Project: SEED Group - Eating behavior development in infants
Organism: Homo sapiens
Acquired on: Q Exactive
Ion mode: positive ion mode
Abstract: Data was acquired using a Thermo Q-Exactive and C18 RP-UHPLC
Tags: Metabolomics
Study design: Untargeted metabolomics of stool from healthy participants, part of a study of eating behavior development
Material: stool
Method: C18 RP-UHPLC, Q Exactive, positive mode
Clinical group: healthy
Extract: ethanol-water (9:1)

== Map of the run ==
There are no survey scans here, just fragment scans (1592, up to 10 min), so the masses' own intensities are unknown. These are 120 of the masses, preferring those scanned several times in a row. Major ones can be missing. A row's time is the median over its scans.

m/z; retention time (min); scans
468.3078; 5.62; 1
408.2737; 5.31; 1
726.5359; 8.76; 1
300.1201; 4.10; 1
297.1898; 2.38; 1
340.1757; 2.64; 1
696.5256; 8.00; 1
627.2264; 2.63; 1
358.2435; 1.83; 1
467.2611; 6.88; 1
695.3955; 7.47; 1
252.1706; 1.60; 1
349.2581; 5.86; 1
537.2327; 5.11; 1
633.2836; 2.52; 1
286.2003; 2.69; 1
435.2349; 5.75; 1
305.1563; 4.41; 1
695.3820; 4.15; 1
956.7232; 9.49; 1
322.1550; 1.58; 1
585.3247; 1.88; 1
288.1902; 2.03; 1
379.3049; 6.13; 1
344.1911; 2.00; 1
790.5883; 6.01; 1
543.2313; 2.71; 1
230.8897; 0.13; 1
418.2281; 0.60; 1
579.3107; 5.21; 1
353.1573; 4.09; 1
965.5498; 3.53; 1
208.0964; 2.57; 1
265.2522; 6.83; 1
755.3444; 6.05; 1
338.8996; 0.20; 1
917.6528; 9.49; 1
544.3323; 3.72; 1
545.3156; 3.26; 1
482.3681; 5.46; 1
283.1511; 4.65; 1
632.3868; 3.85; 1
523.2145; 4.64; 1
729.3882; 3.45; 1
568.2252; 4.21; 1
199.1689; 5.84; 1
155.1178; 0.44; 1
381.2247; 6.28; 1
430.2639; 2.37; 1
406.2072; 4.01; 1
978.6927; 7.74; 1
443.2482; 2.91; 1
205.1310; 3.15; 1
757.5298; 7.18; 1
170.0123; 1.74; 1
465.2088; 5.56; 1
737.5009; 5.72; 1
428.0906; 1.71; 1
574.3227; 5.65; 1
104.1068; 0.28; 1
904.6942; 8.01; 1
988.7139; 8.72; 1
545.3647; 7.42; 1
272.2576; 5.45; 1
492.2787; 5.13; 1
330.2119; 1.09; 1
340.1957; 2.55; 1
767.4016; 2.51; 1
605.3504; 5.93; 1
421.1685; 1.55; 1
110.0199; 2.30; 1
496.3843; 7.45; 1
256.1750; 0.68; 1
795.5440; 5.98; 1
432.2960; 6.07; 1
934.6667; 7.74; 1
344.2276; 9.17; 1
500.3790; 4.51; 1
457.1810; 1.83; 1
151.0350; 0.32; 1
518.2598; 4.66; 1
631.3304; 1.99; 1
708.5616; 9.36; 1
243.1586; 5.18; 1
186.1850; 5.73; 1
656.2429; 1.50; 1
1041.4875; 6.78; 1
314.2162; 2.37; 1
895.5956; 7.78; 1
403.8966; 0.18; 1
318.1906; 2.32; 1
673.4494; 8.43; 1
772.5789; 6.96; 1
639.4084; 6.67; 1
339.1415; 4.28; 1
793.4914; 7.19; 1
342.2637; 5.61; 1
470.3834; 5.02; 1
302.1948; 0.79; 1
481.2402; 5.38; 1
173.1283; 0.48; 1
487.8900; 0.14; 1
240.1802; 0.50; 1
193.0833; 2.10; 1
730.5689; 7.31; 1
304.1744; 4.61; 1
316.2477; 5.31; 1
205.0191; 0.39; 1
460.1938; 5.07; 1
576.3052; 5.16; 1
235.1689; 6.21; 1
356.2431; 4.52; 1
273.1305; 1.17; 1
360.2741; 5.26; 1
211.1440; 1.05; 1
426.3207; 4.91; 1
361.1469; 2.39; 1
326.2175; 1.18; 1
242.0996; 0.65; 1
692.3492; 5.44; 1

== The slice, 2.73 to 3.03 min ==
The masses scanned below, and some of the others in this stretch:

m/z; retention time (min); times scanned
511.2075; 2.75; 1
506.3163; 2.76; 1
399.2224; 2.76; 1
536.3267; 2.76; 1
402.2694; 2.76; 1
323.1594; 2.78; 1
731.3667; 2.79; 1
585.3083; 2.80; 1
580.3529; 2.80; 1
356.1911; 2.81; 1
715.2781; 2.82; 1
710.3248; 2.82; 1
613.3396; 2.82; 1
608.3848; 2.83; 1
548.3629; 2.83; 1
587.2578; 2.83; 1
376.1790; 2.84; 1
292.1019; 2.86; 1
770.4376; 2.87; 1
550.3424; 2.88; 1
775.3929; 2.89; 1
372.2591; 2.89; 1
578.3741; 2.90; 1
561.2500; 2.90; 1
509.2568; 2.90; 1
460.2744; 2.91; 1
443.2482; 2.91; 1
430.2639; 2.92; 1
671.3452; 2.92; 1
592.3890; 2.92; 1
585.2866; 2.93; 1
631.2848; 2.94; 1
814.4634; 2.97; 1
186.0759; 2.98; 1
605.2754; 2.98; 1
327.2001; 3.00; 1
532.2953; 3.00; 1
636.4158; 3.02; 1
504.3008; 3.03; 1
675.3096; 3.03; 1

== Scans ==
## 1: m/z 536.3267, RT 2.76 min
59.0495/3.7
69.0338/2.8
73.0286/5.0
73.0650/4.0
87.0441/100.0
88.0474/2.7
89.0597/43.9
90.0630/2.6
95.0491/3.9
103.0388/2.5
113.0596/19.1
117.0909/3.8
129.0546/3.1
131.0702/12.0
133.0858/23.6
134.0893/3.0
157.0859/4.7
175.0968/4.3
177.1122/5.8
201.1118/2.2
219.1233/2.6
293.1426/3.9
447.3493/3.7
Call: Likely formula C22H46O13 ([M+NH4]+, ion C22H50NO13+). Confidence 0.83. Class: Organooxygen compounds.
Annotated peaks: 73.0286: C3H5O2+ | 87.0441: C4H7O2+ | 89.0597: C4H9O2+ | 113.0596: C6H9O2+ | 131.0702: C6H11O3+ | 157.0859: C8H13O3+ | 175.0968: C8H15O4+ | 177.1122: C8H17O4+

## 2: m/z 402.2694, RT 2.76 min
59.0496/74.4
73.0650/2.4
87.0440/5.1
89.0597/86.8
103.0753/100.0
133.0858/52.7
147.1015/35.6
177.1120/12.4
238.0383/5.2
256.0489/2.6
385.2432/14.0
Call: [M+NH4]+ of C17H36O9; best candidate, uncertain: COCCOCCOCCOCCOCCOCCOCCOCCO. Confidence 0.70. Class: Organooxygen compounds.
Annotated peaks: 59.0496: C3H7O+ | 87.0440: C4H7O2+ | 89.0597: C4H9O2+ | 103.0753: C5H11O2+ | 147.1015: C7H15O3+ | 177.1120: C8H17O4+ | 385.2432: C17H37O9+
Chance of each structure for C17H36O9 [M+NH4]+: 0.70 COCCOCCOCCOCCOCCOCCOCCOCCO | 0.30 other

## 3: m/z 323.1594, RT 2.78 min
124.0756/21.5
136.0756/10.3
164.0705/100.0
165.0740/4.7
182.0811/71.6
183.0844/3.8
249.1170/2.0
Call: Ion formula probably C16H23N2O5+. Confidence 0.51.
Annotated peaks: 124.0756: C7H10NO+ | 136.0756: C8H10NO+ | 164.0705: C9H10NO2+ | 182.0811: C9H12NO3+

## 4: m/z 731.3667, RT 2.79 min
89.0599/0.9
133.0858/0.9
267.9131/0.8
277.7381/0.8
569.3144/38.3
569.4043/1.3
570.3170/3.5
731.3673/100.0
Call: Likely formula C30H60O18 ([M+Na]+, ion C30H60NaO18+). Confidence 0.76.
Annotated peaks: 569.3144: C24H50NaO13+ | 731.3673: precursor
Chance of each structure for C30H60O18 [M+Na]+: 0.16 OCCOCCOCCOCCOCCOCCOCCOCCOCCOCCOCCOCCOC1OC(CO)C(O)C(O)C1O (in silico) | 0.84 other

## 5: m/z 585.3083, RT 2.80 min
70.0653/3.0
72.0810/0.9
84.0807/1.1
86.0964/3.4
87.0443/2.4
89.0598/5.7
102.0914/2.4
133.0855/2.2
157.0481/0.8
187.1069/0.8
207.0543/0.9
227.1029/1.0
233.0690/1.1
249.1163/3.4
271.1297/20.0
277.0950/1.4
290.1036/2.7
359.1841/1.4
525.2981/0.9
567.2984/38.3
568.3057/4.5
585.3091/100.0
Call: Ion formula probably C24H50NaO14+. Confidence 0.69. Class: Organooxygen compounds. Another ion of the same compound would help confirm this.
Annotated peaks: 87.0443: C4H7O2+ | 89.0598: C4H9O2+ | 567.2984: C24H48NaO13+ | 585.3091: precursor

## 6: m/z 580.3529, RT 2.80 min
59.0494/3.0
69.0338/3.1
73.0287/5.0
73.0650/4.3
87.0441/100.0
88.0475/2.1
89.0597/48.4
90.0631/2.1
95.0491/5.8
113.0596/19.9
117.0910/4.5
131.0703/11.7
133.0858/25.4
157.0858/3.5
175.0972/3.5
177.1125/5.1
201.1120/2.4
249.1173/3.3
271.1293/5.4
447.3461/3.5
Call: Ion formula probably C24H54NO14+. Confidence 0.66. Class: Organooxygen compounds.
Annotated peaks: 73.0287: C3H5O2+ | 73.0650: C4H9O+ | 87.0441: C4H7O2+ | 89.0597: C4H9O2+ | 95.0491: C6H7O+ | 113.0596: C6H9O2+ | 117.0910: C6H13O2+ | 131.0703: C6H11O3+ | 177.1125: C8H17O4+
Chance of each structure for C24H50O14 [M+NH4]+: 0.20 OCCOCCOCCOCCOCCOCCOCCOCCOCCOCCOCCOCCOO | 0.04 OCCOCCOCCOCCOCCOCCOOCCOCCOCCOCCOCCOCCO | 0.76 other

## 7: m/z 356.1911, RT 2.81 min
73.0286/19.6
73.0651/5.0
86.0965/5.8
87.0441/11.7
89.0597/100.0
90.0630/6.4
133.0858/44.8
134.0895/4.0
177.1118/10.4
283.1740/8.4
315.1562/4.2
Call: Ion formula probably C14H30NO9+. Confidence 0.71.
Annotated peaks: 73.0286: C3H5O2+ | 73.0651: C4H9O+ | 87.0441: C4H7O2+ | 89.0597: C4H9O2+ | 177.1118: C8H17O4+ | 283.1740: C12H27O7+
Chance of each structure for C14H26O9 [M+NH4]+: 0.37 O=C(O)CCOCCOCCOCCOCCOCCC(=O)O | 0.05 O=COCCOCCOCCOCCOCCOCCOC=O (in silico) | 0.58 other

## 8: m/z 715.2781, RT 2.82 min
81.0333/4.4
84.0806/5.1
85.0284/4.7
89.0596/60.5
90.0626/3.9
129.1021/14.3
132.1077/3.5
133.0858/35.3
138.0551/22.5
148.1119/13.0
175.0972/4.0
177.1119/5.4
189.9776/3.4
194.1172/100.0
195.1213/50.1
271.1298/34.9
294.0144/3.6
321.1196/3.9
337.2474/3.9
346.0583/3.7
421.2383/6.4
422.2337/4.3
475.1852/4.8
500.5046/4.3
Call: Small ions: 148.1119 C10H14N+, 138.0551 C7H8NO2+, 129.1021 C6H13N2O+, 89.0596 C4H9O2+, 84.0806 C5H10N+. Often a marker: 89.0596 (polyethylene glycol unit); isomers are possible.

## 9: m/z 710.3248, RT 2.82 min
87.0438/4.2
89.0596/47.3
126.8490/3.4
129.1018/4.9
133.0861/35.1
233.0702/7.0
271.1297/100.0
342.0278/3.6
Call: Small ions: 89.0596 C4H9O2+. Often a marker: 89.0596 (polyethylene glycol unit); isomers are possible.

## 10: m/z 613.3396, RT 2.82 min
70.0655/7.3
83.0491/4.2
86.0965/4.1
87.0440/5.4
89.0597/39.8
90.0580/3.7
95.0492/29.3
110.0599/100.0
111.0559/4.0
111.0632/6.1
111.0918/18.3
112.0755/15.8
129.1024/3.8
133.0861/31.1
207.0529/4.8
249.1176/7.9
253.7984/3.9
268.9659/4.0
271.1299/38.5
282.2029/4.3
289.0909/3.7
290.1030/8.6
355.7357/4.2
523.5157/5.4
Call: Ion formula probably C26H54NaO14+. Another ion of the same compound would help confirm this. Confidence 0.80.
Annotated peaks: 83.0491: C5H7O+ | 87.0440: C4H7O2+ | 89.0597: C4H9O2+ | 95.0492: C6H7O+

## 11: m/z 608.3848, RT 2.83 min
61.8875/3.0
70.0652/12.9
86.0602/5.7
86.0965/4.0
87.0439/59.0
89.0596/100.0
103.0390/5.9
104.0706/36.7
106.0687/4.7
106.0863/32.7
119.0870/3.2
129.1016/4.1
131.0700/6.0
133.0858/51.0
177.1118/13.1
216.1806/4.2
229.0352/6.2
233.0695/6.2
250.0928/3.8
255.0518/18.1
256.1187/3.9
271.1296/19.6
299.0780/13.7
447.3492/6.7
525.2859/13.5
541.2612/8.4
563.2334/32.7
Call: Ion formula probably C26H58NO14+. Confidence 0.82.
Annotated peaks: 87.0439: C4H7O2+ | 89.0596: C4H9O2+ | 103.0390: C4H7O3+ | 131.0700: C6H11O3+ | 177.1118: C8H17O4+

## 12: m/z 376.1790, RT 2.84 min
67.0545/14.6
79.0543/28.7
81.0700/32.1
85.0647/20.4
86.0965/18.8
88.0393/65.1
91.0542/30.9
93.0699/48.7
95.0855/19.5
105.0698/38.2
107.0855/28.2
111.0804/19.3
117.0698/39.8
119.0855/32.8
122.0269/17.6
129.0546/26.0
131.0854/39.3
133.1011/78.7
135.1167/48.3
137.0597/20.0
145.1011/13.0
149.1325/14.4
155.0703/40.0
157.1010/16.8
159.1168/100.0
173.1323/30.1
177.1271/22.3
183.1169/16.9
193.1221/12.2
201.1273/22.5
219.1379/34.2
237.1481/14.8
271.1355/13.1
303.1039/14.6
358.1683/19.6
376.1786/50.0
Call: Ion formula probably C17H30NO6S+. Confidence 0.78.
Annotated peaks: 67.0545: C5H7+ | 79.0543: C6H7+ | 81.0700: C6H9+ | 85.0647: C5H9O+ | 86.0965: C5H12N+ | 88.0393: C3H6NO2+ | 91.0542: C7H7+ | 93.0699: C7H9+ | 95.0855: C7H11+ | 105.0698: C8H9+ | 107.0855: C8H11+ | 111.0804: C7H11O+ | 117.0698: C9H9+ | 119.0855: C9H11+ | 122.0269: C3H8NO2S+ | 129.0546: C6H9O3+ | 131.0854: C10H11+ | 135.1167: C10H15+ | 137.0597: C8H9O2+ | 145.1011: C11H13+ | 149.1325: C11H17+ | 155.0703: C8H11O3+ | 157.1010: C12H13+ | 159.1168: C12H15+ | 173.1323: C13H17+ | 177.1271: C12H17O+ | 183.1169: C14H15+ | 193.1221: C12H17O2+ | 201.1273: C14H17O+ | 219.1379: C14H19O2+ | 237.1481: C14H21O3+ | 271.1355: C14H23O3S+ | 358.1683: C17H28NO5S+ | 376.1786: precursor

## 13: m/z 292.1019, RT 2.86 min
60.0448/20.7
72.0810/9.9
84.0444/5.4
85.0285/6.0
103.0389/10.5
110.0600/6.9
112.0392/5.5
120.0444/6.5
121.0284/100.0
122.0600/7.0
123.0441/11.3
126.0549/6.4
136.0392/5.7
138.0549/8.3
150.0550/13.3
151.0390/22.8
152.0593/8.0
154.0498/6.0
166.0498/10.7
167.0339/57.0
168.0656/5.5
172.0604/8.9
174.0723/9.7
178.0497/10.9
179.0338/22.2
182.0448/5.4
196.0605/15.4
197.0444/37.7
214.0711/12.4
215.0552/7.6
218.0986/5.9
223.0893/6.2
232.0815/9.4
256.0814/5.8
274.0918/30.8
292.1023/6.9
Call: Ion formula C11H18NO8+; adduct and structure open. Confidence 1.00. Class: Organooxygen compounds.
Annotated peaks: 60.0448: C2H6NO+ | 72.0810: C4H10N+ | 84.0444: C4H6NO+ | 85.0285: C4H5O2+ | 103.0389: C4H7O3+ | 110.0600: C6H8NO+ | 112.0392: C5H6NO2+ | 120.0444: C7H6NO+ | 121.0284: C7H5O2+ | 122.0600: C7H8NO+ | 123.0441: C7H7O2+ | 126.0549: C6H8NO2+ | 136.0392: C7H6NO2+ | 138.0549: C7H8NO2+ | 150.0550: C8H8NO2+ | 151.0390: C8H7O3+ | 154.0498: C7H8NO3+ | 166.0498: C8H8NO3+ | 167.0339: C8H7O4+ | 168.0656: C8H10NO3+ | 172.0604: C7H10NO4+ | 178.0497: C9H8NO3+ | 179.0338: C9H7O4+ | 182.0448: C8H8NO4+ | 196.0605: C9H10NO4+ | 197.0444: C9H9O5+ | 214.0711: C9H12NO5+ | 215.0552: C9H11O6+ | 232.0815: C9H14NO6+ | 256.0814: C11H14NO6+ | 274.0918: C11H16NO7+ | 292.1023: precursor

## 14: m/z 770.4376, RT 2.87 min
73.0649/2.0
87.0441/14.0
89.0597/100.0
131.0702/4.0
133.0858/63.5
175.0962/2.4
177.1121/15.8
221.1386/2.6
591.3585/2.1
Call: Small ions: 89.0597 C4H9O2+, 87.0441 C4H7O2+. Often a marker: 89.0597 (polyethylene glycol unit); isomers are possible.

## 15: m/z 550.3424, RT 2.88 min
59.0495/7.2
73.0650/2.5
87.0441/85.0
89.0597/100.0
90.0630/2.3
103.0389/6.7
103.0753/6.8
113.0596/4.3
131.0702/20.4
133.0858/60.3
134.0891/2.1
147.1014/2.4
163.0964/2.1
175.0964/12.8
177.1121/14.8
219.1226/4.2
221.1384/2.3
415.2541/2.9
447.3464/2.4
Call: Likely formula C23H48O13 ([M+NH4]+, ion C23H52NO13+). Confidence 0.88.
Annotated peaks: 59.0495: C3H7O+ | 87.0441: C4H7O2+ | 89.0597: C4H9O2+ | 103.0389: C4H7O3+ | 103.0753: C5H11O2+ | 113.0596: C6H9O2+ | 131.0702: C6H11O3+ | 175.0964: C8H15O4+ | 177.1121: C8H17O4+ | 219.1226: C10H19O5+

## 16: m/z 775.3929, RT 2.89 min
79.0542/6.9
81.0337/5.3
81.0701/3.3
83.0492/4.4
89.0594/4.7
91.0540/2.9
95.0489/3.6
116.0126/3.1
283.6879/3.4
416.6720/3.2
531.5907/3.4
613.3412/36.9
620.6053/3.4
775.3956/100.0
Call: Mass differences fit C6H10O5 to 613.3412. Small ions: 95.0489 C6H7O+, 91.0540 C7H7+, 89.0594 C4H9O2+, 83.0492 C5H7O+, 81.0701 C6H9+, 81.0337 C5H5O+, 79.0542 C6H7+.

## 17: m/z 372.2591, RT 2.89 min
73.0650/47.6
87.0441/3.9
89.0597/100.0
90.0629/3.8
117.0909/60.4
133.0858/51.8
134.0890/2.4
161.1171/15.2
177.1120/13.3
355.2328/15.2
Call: Likely CCOCCOCCOCCOCCOCCOCCOCCO (C16H34O8, [M+NH4]+). Confidence 0.73. Class: Organooxygen compounds.
Annotated peaks: 73.0650: C4H9O+ | 89.0597: C4H9O2+ | 117.0909: C6H13O2+ | 161.1171: C8H17O3+ | 177.1120: C8H17O4+ | 355.2328: C16H35O8+
Chance of each structure for C16H34O8 [M+NH4]+: 0.73 CCOCCOCCOCCOCCOCCOCCOCCO | 0.27 other

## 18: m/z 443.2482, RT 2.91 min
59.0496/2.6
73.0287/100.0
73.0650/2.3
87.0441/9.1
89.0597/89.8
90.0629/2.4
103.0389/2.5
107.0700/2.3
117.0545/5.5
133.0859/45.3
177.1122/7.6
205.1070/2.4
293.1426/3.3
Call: Likely formula C19H38O11 ([M+H]+, ion C19H39O11+). Confidence 0.76.
Annotated peaks: 73.0287: C3H5O2+ | 87.0441: C4H7O2+ | 89.0597: C4H9O2+ | 117.0545: C5H9O3+ | 177.1122: C8H17O4+
Chance of each structure for C19H38O11 [M+H]+: 0.17 O=COCCOCCOCCOCCOCCOCCOCCOCCOCCO (in silico) | 0.05 O=C(O)CCOCCOCCOCCOCCOCCOCCOCCOCCO | 0.78 other

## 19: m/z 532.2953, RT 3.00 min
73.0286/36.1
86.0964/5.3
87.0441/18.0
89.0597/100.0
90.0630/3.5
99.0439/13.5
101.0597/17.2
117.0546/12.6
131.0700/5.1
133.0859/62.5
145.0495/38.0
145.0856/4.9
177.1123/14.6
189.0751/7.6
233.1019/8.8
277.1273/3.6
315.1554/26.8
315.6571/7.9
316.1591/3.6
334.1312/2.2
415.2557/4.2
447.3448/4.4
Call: Likely formula C22H42O13 ([M+NH4]+, ion C22H46NO13+). Confidence 0.95.
Annotated peaks: 73.0286: C3H5O2+ | 87.0441: C4H7O2+ | 89.0597: C4H9O2+ | 99.0439: C5H7O2+ | 101.0597: C5H9O2+ | 117.0546: C5H9O3+ | 131.0700: C6H11O3+ | 145.0495: C6H9O4+ | 145.0856: C7H13O3+ | 177.1123: C8H17O4+ | 189.0751: C8H13O5+ | 233.1019: C10H17O6+
Chance of each structure for C22H42O13 [M+NH4]+: 0.16 O=C(O)CCC(=O)OCCOCCOCCOCCOCCOCCOCCOCCOCCO (in silico) | 0.84 other

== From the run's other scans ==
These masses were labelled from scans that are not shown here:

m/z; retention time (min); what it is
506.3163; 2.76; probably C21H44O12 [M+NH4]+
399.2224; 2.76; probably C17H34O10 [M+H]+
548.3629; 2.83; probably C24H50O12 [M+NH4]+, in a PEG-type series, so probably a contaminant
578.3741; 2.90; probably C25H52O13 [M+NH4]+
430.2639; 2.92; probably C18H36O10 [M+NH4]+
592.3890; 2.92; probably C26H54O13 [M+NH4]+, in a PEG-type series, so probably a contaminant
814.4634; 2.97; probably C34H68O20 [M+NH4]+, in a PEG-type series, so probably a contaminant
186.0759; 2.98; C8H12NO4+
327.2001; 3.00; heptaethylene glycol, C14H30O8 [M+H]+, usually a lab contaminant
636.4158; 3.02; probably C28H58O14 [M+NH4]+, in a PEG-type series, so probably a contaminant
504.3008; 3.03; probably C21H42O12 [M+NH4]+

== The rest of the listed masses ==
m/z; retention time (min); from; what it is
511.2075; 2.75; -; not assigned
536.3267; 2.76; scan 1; probably C22H46O13 [M+NH4]+, in a PEG-type series, so probably a contaminant
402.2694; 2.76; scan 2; tentatively COCCOCCOCCOCCOCCOCCOCCOCCO, C17H36O9 [M+NH4]+, usually a lab contaminant
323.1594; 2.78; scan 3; tentatively C16H23N2O5+
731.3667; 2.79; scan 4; probably C30H60O18 [M+Na]+, in a PEG-type series, so probably a contaminant
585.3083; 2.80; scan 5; tentatively C24H50NaO14+
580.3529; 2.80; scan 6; tentatively C24H54NO14+, in a PEG-type series, so probably a contaminant
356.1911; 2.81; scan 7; tentatively C14H30NO9+
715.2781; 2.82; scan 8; not assigned
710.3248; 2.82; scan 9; not assigned
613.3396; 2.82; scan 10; tentatively C26H54NaO14+
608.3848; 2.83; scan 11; tentatively C26H58NO14+
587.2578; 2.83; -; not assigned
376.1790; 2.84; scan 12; tentatively C17H30NO6S+
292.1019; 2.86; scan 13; C11H18NO8+
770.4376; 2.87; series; likely an ethoxylated polymer, in a series with steps of C2H4O
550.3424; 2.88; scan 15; probably C23H48O13 [M+NH4]+
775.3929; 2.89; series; likely an ethoxylated polymer, in a series with steps of C2H4O
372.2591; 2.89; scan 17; likely CCOCCOCCOCCOCCOCCOCCOCCO, C16H34O8 [M+NH4]+, usually a lab contaminant
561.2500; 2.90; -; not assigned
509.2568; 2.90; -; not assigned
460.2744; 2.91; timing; probably [M+NH4]+ of the molecule that gives 443.2482 (C19H38O11)
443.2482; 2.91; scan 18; probably C19H38O11 [M+H]+
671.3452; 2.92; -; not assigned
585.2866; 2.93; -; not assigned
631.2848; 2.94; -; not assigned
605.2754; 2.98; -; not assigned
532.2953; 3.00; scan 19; probably C22H42O13 [M+NH4]+
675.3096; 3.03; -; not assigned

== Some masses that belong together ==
- At 2.91 min, 2 masses probably come from one molecule, C19H38O11: 443.2482 [M+H]+ and 460.2744 [M+NH4]+.